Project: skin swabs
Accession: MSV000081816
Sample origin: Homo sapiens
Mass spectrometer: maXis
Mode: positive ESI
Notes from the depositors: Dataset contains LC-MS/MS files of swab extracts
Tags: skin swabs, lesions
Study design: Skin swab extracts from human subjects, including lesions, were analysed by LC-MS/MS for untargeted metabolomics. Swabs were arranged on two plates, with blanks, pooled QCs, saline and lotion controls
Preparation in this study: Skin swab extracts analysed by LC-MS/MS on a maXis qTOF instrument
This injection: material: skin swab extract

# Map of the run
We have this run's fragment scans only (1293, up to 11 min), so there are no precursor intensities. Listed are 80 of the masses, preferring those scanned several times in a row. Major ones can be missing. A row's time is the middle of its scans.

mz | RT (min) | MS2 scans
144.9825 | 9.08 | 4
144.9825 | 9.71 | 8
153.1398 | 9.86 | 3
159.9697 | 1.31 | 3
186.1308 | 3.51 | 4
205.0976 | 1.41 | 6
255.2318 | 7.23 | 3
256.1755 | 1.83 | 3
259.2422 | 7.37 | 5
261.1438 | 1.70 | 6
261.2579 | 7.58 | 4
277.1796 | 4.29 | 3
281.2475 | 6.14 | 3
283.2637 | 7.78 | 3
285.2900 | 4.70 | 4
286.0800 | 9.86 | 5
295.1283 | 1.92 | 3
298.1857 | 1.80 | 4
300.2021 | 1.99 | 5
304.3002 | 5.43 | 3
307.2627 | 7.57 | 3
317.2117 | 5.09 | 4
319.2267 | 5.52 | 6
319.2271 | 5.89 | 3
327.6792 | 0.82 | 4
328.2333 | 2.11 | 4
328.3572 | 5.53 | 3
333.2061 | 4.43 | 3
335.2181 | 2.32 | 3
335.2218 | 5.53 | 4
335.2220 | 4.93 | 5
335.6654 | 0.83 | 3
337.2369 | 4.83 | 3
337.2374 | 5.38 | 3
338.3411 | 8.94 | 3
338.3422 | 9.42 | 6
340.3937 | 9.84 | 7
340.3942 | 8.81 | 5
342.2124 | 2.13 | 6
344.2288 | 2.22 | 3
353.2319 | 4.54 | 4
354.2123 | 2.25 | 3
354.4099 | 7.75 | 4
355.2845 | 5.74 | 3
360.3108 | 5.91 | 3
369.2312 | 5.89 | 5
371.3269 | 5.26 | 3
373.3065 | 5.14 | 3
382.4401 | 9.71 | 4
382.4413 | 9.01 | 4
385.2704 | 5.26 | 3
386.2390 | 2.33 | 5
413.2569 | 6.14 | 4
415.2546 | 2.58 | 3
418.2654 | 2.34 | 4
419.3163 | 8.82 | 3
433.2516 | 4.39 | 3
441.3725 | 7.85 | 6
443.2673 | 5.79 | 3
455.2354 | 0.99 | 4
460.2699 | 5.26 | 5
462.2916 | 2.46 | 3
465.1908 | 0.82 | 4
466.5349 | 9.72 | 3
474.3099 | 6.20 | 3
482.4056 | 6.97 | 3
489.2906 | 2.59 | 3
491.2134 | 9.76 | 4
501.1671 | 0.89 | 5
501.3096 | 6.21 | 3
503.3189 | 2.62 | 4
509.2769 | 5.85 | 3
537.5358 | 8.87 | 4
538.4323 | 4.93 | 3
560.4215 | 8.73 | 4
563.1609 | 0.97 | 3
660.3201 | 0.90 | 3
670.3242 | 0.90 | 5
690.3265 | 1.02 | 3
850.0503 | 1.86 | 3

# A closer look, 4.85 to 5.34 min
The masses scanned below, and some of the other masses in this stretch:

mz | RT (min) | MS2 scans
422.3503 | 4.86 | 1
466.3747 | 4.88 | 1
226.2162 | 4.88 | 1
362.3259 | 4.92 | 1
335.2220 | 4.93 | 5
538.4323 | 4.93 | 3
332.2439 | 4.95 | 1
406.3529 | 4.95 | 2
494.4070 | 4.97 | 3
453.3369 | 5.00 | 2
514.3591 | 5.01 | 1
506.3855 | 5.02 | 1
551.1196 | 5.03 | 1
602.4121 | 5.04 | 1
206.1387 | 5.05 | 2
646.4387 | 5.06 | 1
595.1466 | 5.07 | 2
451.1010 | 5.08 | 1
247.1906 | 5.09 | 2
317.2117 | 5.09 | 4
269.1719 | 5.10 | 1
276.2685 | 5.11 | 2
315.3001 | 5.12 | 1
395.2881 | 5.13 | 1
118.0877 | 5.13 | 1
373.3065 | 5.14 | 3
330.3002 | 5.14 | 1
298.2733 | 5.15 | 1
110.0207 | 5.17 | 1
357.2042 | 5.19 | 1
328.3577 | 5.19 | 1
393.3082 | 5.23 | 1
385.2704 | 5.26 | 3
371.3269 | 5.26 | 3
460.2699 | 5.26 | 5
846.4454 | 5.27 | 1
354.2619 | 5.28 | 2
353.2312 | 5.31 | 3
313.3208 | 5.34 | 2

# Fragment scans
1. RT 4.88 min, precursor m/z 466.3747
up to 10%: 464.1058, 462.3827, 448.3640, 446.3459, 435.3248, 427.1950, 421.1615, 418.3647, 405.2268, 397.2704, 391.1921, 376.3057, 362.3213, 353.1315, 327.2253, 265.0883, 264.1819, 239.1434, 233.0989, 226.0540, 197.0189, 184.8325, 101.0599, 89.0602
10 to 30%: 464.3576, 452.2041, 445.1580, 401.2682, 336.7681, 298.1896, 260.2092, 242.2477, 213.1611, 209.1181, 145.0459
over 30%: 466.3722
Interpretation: Precursor loses H2O to 448.3640. By mass alone: 89.0602 C4H9O2+. Often a marker: 89.0602 (polyethylene glycol unit); isomers are possible.

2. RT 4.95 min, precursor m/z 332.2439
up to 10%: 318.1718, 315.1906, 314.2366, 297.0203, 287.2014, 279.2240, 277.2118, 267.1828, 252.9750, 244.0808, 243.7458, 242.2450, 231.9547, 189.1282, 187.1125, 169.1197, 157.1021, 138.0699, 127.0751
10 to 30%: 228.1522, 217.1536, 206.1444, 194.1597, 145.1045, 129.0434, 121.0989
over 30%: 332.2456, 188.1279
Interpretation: C17H34NO5+; most likely C17H33NO5 as [M+H]+. No structure assigned. (p = 0.90). Likely class: Fatty Acyls. This scan alone may not settle the call.
Peak assignments:
  127.0751 C7H11O2+
  157.1021 C12H13+
  188.1279 C9H18NO3+
  242.2450 C15H32NO+ (loss of C2H2O4)
  332.2456 C17H34NO5+ precursor
Structure candidates for C17H33NO5 [M+H]+, most likely first:
  CCCCCCCC(=O)OCCCNC(=O)C(O)C(C)(C)CO (in silico) (17%)
  none of these (83%)

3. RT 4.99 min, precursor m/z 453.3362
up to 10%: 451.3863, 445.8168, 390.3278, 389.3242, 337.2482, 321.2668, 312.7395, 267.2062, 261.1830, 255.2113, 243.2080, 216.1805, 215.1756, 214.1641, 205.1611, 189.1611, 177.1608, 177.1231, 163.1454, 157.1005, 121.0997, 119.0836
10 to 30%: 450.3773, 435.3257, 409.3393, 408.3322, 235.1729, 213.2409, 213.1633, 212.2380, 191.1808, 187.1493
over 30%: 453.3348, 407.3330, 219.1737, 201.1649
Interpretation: Ion formula C30H45O3+; adduct and structure open. (p = 0.92).
Peak assignments:
  119.0836 C9H11+
  121.0997 C9H13+
  157.1005 C12H13+
  187.1493 C14H19+
  191.1808 C14H23+
  201.1649 C15H21+
  213.1633 C16H21+
  219.1737 C15H23O+
  243.2080 C18H27+
  255.2113 C19H27+
  261.1830 C17H25O2+
  337.2482 C24H33O+
  389.3242 C29H41+ (loss of CH2O2 + H2O)
  407.3330 C29H43O+ (loss of CH2O2)
  435.3257 C30H43O2+ (loss of H2O)
  453.3348 C30H45O3+ precursor
Structure candidates for C30H46O4 [M+H-H2O]+, most likely first:
  Sculponeatic acid, CC1(C)C=C(CO)C2(C)C1CCC1(C)C2CC=C2C3C(O)C(C)(C)CCC3(C(=O)O)CCC21C (15%)
  Hyptadienic acid, CC1CCC2(C(=O)O)CCC3(C)C(=CCC4C5(C)C(CO)=CC(C)(C)C5CCC43C)C2C1(C)O (9%)
  none of these (76%)

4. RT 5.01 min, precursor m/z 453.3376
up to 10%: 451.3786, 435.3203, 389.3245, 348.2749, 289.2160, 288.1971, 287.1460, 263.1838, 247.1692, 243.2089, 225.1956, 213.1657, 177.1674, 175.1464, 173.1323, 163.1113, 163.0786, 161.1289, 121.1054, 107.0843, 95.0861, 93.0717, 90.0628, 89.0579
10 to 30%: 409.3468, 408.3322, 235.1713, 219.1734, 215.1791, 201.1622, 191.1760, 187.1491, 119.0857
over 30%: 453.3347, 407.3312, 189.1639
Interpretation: Ion formula C30H45O3+; adduct and structure open. (p = 0.94).
Peak assignments:
  93.0717 C7H9+
  95.0861 C7H11+
  107.0843 C8H11+
  119.0857 C9H11+
  163.1113 C11H15O+
  173.1323 C13H17+
  175.1464 C13H19+
  187.1491 C14H19+
  189.1639 C14H21+
  201.1622 C15H21+
  213.1657 C16H21+
  215.1791 C16H23+
  219.1734 C15H23O+
  235.1713 C15H23O2+
  243.2089 C18H27+
  247.1692 C16H23O2+
  289.2160 C19H29O2+
  407.3312 C29H43O+ (loss of CH2O2)
  409.3468 C29H45O+ (loss of CO2)
  435.3203 C30H43O2+ (loss of H2O)
  453.3347 C30H45O3+ precursor
Structure candidates, most likely first:
  euscaphic acid, CC1CCC2(C(=O)O)CCC3(C)C(=CCC4C5(C)CC(O)C(O)C(C)(C)C5CCC43C)C2C1(C)O as [M+H-2H2O]+ (25%)
  Sculponeatic acid, CC1(C)C=C(CO)C2(C)C1CCC1(C)C2CC=C2C3C(O)C(C)(C)CCC3(C(=O)O)CCC21C as [M+H-H2O]+ (5%)
  none of these (70%)

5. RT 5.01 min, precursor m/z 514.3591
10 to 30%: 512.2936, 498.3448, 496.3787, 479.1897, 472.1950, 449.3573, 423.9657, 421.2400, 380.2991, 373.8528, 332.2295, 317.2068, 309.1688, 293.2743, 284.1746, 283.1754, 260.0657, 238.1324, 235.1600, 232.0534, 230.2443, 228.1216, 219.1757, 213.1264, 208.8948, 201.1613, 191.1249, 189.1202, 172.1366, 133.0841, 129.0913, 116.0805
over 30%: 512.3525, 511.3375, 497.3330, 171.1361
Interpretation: Precursor loses NH3 to 497.3330. Ranked ion formulas (unconfirmed): C30H48N3O4+ 0.21.

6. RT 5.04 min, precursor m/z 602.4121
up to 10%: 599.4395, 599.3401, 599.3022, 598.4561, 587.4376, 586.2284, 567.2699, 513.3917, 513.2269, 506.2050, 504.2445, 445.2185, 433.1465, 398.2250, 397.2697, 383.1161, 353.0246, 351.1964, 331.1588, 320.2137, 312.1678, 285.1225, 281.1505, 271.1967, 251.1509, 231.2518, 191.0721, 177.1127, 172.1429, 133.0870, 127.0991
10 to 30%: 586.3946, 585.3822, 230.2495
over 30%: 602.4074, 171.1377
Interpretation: Precursor loses NH3 to 585.3822. Ranked ion formulas (unconfirmed): C34H56N3O6+ 0.08.

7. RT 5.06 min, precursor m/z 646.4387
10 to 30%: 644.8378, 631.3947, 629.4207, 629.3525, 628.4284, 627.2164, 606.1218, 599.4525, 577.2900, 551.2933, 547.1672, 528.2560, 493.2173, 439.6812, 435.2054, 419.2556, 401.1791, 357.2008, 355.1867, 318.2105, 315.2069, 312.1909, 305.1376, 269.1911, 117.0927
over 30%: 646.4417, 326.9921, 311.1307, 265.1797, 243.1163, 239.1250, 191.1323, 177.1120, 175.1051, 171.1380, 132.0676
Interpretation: Precursor loses H2O to 628.4284. By mass alone: 117.0927 C6H13O2+.

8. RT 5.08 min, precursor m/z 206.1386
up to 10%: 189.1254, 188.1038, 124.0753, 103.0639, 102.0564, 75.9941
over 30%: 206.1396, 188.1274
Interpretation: C9H20NO4+; most likely C9H19NO4 as [M+H]+. No structure assigned. (p = 0.93).
Peak assignments:
  102.0564 C4H8NO2+
  124.0753 C7H10NO+
  188.1274 C9H18NO3+ (loss of H2O)
  206.1396 C9H20NO4+ precursor

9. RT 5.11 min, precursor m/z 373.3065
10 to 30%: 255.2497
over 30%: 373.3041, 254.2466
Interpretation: [M+H]+ of C20H40N2O4; probably CCCCCCCCCCCCCC(=O)NCCN(CCO)CC(=O)O or a near isomer. (p = 0.81). Likely class: Carboxylic acids and derivatives.
Peak assignments:
  254.2466 C16H32NO+
  373.3041 C20H41N2O4+ precursor

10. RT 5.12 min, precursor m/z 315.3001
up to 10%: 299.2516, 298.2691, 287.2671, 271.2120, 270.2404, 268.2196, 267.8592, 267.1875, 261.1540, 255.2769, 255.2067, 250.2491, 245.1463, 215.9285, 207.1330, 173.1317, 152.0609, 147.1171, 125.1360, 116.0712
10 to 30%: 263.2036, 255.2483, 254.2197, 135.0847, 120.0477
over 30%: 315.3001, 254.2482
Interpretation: Precursor loses C2H7N to 270.2404. By mass alone: 116.0712 C5H10NO2+. Ranked ion formulas (unconfirmed): C18H39N2O2+ 0.13.

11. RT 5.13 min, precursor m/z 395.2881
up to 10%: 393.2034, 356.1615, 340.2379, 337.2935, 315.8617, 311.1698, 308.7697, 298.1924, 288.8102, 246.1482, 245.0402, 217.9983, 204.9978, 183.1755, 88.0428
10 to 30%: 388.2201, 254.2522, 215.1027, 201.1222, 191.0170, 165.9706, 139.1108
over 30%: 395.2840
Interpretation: Comes out with scan 9, and the two masses fit one molecule, C20H40N2O4, as [M+H]+ there and [M+Na]+ here. That would make the ion C20H40N2NaO4+.

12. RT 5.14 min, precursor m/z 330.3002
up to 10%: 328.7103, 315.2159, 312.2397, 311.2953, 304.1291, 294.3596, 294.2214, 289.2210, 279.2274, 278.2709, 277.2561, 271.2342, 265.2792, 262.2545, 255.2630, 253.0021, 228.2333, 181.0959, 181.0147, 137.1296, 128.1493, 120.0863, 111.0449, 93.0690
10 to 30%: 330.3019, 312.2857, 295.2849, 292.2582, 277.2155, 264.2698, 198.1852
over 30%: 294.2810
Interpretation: Best ion formula, uncertain: C19H40NO3+. (p = 0.83).
Peak assignments:
  93.0690 C7H9+
  111.0449 C6H7O2+
  198.1852 C12H24NO+
  228.2333 C14H30NO+
  262.2545 C18H32N+
  264.2698 C18H34N+
  294.2810 C19H36NO+ (loss of 2 H2O)
  312.2857 C19H38NO2+ (loss of H2O)
  330.3019 C19H40NO3+ precursor

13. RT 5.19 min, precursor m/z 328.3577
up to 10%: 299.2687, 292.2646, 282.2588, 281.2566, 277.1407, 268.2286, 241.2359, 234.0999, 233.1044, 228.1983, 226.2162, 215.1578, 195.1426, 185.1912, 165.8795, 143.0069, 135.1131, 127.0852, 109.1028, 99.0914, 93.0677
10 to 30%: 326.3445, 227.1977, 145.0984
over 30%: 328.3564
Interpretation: By mass alone: 109.1028 C8H13+, 99.0914 C5H11N2+.

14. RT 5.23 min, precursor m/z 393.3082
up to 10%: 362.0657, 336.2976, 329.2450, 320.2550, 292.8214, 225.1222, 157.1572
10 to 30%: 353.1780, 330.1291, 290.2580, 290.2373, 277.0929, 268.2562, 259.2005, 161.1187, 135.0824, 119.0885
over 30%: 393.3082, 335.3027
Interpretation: Ion formula C21H42N2NaO3+; adduct and structure open. Another ion of the same compound would help confirm this.

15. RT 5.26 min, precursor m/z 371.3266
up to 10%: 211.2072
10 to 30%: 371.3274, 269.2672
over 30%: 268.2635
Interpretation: Ion formula C21H43N2O3+; adduct and structure open. (p = 0.99).
Peak assignments:
  268.2635 C17H34NO+
  371.3274 C21H43N2O3+ precursor

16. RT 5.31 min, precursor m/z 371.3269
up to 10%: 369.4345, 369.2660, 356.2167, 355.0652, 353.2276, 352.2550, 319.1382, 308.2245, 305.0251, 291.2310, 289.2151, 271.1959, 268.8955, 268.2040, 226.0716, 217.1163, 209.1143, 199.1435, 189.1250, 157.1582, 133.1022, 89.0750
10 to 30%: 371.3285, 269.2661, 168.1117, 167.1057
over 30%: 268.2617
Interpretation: Ion formula C21H43N2O3+; adduct and structure open. (p = 0.98).
Peak assignments:
  167.1057 C10H15O2+
  199.1435 C10H19N2O2+
  268.2617 C17H34NO+
  371.3285 C21H43N2O3+ precursor

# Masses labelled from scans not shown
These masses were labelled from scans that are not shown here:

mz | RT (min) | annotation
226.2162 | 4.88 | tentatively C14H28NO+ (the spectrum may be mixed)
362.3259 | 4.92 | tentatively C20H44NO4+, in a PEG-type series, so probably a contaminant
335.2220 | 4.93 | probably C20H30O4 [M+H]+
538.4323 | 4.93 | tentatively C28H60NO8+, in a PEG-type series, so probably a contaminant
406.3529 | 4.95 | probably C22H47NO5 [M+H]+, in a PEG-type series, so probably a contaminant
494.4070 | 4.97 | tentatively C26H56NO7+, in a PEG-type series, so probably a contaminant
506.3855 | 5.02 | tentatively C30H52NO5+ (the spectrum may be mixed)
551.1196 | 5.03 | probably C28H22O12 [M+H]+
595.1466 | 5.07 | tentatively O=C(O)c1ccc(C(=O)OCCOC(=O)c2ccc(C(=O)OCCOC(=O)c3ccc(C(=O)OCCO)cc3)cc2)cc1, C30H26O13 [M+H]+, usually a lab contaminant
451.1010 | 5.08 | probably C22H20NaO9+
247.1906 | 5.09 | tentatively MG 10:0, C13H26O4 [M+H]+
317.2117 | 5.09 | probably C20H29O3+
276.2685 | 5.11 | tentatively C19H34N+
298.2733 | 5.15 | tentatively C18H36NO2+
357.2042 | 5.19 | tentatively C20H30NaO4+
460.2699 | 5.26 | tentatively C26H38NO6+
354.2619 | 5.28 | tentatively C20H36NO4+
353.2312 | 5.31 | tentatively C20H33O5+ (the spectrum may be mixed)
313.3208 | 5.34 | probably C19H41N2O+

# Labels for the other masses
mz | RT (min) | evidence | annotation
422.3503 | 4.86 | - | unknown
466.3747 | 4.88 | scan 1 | unknown
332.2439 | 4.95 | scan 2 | probably C17H33NO5 [M+H]+
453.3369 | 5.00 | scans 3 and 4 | C30H45O3+
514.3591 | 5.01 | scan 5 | unknown
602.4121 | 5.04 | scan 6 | unknown
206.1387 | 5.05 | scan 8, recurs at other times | probably C9H19NO4 [M+H]+ (perhaps background, or a peak's tail)
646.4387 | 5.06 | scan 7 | unknown
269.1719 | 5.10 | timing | probably [M+Na]+ of the molecule that gives 247.1906 (tentatively MG 10:0)
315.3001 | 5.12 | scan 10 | unknown
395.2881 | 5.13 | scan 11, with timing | probably [M+Na]+ of the molecule that gives 373.3065 (likely CCCCCCCCCCCCCC(=O)NCCN(CCO)CC(=O)O or an isomer), usually a lab contaminant
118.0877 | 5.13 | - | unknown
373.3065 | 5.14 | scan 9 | likely CCCCCCCCCCCCCC(=O)NCCN(CCO)CC(=O)O or an isomer, C20H40N2O4 [M+H]+, usually a lab contaminant
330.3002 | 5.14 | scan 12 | tentatively C19H40NO3+
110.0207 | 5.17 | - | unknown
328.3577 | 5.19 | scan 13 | unknown
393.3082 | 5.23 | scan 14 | probably C21H42N2NaO3+
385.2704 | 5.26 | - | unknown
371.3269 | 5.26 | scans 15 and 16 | C21H43N2O3+
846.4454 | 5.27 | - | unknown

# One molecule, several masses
- At 5.09 min, 2 masses probably come from one molecule, tentatively MG 10:0 (C13H26O4): 247.1906 [M+H]+ and 269.1719 [M+Na]+.
- At 5.14 min, 2 masses probably come from one molecule, likely CCCCCCCCCCCCCC(=O)NCCN(CCO)CC(=O)O or an isomer (C20H40N2O4), usually a lab contaminant: 373.3065 [M+H]+ and 395.2881 [M+Na]+.